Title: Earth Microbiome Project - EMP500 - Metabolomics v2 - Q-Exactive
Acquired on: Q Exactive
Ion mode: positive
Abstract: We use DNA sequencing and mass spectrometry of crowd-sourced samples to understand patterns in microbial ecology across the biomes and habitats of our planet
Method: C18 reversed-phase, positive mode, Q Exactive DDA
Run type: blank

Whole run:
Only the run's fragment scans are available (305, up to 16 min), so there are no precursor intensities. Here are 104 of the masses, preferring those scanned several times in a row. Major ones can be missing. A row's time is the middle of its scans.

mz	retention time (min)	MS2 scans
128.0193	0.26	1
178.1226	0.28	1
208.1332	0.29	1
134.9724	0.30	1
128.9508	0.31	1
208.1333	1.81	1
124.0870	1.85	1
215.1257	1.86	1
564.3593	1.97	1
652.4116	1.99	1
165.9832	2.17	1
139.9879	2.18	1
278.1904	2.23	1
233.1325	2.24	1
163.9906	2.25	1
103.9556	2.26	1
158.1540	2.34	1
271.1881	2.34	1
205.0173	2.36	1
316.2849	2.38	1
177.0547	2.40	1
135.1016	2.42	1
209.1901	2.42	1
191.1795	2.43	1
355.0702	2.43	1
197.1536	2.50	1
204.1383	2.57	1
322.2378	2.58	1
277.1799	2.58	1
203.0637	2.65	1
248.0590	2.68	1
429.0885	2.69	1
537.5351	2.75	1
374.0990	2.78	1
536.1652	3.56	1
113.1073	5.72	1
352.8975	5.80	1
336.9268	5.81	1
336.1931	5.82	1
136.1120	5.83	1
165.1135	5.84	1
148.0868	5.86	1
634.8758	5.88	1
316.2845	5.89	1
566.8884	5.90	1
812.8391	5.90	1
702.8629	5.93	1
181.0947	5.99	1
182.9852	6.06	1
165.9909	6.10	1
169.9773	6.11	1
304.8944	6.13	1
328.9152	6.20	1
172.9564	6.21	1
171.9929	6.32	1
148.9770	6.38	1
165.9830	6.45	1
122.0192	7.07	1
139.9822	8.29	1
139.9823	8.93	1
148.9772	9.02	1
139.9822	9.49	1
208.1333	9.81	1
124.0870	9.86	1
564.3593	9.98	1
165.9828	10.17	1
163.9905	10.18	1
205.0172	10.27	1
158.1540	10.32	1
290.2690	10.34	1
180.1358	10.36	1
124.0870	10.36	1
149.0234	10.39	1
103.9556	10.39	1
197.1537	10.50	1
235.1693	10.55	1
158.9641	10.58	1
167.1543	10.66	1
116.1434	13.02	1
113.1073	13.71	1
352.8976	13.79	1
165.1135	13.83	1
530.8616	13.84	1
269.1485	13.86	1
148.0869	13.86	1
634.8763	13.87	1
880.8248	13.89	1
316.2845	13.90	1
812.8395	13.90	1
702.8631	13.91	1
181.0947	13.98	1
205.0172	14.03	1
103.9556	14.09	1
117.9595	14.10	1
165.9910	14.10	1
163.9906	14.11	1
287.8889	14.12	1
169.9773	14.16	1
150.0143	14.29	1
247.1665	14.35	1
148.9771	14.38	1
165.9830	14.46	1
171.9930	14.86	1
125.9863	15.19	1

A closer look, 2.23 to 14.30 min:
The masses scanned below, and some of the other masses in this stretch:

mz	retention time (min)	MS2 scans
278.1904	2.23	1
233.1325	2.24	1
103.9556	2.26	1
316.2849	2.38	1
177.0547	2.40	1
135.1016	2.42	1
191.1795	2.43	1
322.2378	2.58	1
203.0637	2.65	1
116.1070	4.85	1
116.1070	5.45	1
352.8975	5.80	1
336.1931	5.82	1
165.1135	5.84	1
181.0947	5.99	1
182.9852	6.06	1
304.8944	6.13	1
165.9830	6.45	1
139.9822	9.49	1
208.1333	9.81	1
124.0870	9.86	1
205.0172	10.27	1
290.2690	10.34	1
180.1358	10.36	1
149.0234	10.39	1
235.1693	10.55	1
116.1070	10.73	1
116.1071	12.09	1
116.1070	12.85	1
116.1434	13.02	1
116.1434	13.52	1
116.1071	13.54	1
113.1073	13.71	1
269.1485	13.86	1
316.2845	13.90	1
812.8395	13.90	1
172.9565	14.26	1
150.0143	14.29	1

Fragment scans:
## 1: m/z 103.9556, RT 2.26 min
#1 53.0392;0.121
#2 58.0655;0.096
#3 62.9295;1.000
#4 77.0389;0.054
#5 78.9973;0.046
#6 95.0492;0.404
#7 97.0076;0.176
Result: Unassigned.

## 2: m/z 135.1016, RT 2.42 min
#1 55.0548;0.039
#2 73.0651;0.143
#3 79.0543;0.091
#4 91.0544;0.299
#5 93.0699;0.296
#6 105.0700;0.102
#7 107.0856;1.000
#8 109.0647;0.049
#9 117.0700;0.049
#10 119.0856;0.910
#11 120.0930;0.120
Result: Best ion formula, uncertain: C6H15O3+. Some main peaks are unassigned, so the spectrum may be mixed.

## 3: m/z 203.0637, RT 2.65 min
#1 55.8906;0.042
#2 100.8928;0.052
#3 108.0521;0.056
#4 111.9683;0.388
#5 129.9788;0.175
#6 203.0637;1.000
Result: Best ion formula, uncertain: C11H11N2S+.

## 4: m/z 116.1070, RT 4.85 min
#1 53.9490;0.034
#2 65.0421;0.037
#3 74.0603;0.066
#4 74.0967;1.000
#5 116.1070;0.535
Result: Composition C6H14NO+; not identified further. Estimated probability 1.00. Class: Carboxylic acids and derivatives.
Assigned peaks:
116.1070 precursor
74.0967 C4H12N+ (C2H2O lost)
74.0603 C3H8NO+ (C3H6 lost)

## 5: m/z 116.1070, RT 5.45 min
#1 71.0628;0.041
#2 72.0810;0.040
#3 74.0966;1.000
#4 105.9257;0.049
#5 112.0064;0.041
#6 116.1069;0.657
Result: Composition C6H14NO+; not identified further. Estimated probability 1.00. Class: Carboxylic acids and derivatives.
Assigned peaks:
116.1069 precursor
74.0966 C4H12N+ (C2H2O lost)
72.0810 C4H10N+ (C2H4O lost)

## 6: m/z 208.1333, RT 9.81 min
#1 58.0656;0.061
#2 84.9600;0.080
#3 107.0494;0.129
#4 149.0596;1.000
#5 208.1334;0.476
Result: Composition C12H18NO2+; not identified further. Estimated probability 1.00.
Assigned peaks:
208.1334 precursor
149.0596 C9H9O2+ (C3H9N lost)
107.0494 C7H7O+
58.0656 C3H8N+

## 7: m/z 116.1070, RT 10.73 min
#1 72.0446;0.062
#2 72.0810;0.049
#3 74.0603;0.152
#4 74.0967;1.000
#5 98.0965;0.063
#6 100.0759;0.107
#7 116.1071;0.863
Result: Composition C6H14NO+; not identified further. Estimated probability 1.00. Class: Carboxylic acids and derivatives.
Assigned peaks:
116.1071 precursor
100.0759 C5H10NO+ (CH4 lost)
98.0965 C6H12N+ (H2O lost)
74.0967 C4H12N+ (C2H2O lost)
74.0603 C3H8NO+ (C3H6 lost)
72.0810 C4H10N+ (C2H4O lost)
72.0446 C3H6NO+ (C3H8 lost)

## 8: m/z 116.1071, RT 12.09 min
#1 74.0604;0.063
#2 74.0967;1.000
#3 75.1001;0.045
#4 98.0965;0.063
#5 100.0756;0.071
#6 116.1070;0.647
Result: Composition C6H14NO+; not identified further. Estimated probability 1.00.
Assigned peaks:
116.1070 precursor
100.0756 C5H10NO+ (CH4 lost)
98.0965 C6H12N+ (H2O lost)
74.0967 C4H12N+ (C2H2O lost)
74.0604 C3H8NO+ (C3H6 lost)

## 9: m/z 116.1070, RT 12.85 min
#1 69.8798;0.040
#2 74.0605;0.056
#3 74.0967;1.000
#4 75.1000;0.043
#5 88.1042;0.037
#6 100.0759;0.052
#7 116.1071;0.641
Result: Composition C6H14NO+; not identified further. Estimated probability 1.00. Class: Carboxylic acids and derivatives.
Assigned peaks:
116.1071 precursor
100.0759 C5H10NO+ (CH4 lost)
74.0967 C4H12N+ (C2H2O lost)
74.0605 C3H8NO+ (C3H6 lost)

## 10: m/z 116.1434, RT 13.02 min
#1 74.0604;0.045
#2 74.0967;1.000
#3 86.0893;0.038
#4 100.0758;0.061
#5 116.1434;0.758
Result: C7H18N+; most likely C7H17N as [M+H]+. No structure assigned. Estimated probability 0.96. Class: Organonitrogen compounds.
Assigned peaks:
116.1434 precursor
74.0967 C4H12N+ (C3H6 lost)

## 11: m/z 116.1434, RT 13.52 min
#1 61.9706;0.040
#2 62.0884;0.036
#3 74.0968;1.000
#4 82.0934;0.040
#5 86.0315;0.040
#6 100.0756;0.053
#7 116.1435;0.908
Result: C7H18N+; most likely C7H17N as [M+H]+. No structure assigned. Estimated probability 0.95. Class: Organonitrogen compounds.
Assigned peaks:
116.1435 precursor
74.0968 C4H12N+ (C3H6 lost)

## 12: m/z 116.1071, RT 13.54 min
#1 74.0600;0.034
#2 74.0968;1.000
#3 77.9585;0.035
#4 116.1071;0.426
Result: Composition C6H14NO+; not identified further. Estimated probability 1.00.
Assigned peaks:
116.1071 precursor
74.0968 C4H12N+ (C2H2O lost)

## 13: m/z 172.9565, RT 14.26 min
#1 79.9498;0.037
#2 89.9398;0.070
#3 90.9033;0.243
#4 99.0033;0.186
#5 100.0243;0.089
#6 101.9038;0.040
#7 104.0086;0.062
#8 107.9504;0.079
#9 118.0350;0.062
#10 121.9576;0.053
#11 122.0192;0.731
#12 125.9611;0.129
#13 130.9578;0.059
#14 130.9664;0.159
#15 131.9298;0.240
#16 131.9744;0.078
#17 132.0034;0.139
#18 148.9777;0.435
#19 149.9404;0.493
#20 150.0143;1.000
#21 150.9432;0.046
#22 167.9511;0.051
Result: Reads as inorganic or metal-containing ion. A better scan would help confirm this. Estimated probability 0.78.

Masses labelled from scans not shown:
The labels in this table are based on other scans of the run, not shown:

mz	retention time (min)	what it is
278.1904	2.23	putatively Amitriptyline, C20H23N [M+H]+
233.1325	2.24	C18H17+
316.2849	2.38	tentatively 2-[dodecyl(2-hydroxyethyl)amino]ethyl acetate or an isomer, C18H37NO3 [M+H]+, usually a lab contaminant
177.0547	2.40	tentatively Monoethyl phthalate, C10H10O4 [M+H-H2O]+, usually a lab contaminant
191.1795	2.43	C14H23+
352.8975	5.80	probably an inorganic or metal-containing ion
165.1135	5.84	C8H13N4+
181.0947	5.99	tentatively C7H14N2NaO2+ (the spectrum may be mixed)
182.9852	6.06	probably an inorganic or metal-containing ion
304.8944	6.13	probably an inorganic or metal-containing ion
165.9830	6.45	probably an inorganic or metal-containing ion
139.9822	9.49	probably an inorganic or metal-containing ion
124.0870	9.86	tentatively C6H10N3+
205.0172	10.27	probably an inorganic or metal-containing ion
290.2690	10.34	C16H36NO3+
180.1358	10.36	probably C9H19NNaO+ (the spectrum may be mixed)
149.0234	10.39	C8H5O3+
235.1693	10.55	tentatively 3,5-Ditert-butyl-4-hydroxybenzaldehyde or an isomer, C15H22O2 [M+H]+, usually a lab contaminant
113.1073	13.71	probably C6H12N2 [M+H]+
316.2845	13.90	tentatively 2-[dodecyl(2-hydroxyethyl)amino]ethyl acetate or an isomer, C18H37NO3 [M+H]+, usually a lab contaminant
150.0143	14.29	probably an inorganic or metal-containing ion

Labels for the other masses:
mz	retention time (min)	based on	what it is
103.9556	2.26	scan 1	unknown
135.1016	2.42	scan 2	tentatively C6H15O3+ (the spectrum may be mixed)
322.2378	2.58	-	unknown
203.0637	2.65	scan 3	tentatively C11H11N2S+
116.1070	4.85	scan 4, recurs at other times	C6H14NO+ (perhaps background, or a peak's tail)
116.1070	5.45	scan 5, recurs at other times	C6H14NO+ (perhaps background, or a peak's tail)
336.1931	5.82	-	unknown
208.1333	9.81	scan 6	C12H18NO2+
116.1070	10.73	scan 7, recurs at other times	C6H14NO+ (perhaps background, or a peak's tail)
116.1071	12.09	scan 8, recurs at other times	C6H14NO+ (perhaps background, or a peak's tail)
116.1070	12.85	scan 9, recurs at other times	C6H14NO+ (perhaps background, or a peak's tail)
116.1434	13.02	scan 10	probably C7H17N [M+H]+
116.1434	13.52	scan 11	probably C7H17N [M+H]+
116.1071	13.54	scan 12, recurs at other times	C6H14NO+ (perhaps background, or a peak's tail)
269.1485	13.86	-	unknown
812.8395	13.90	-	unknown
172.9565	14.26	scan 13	probably an inorganic or metal-containing ion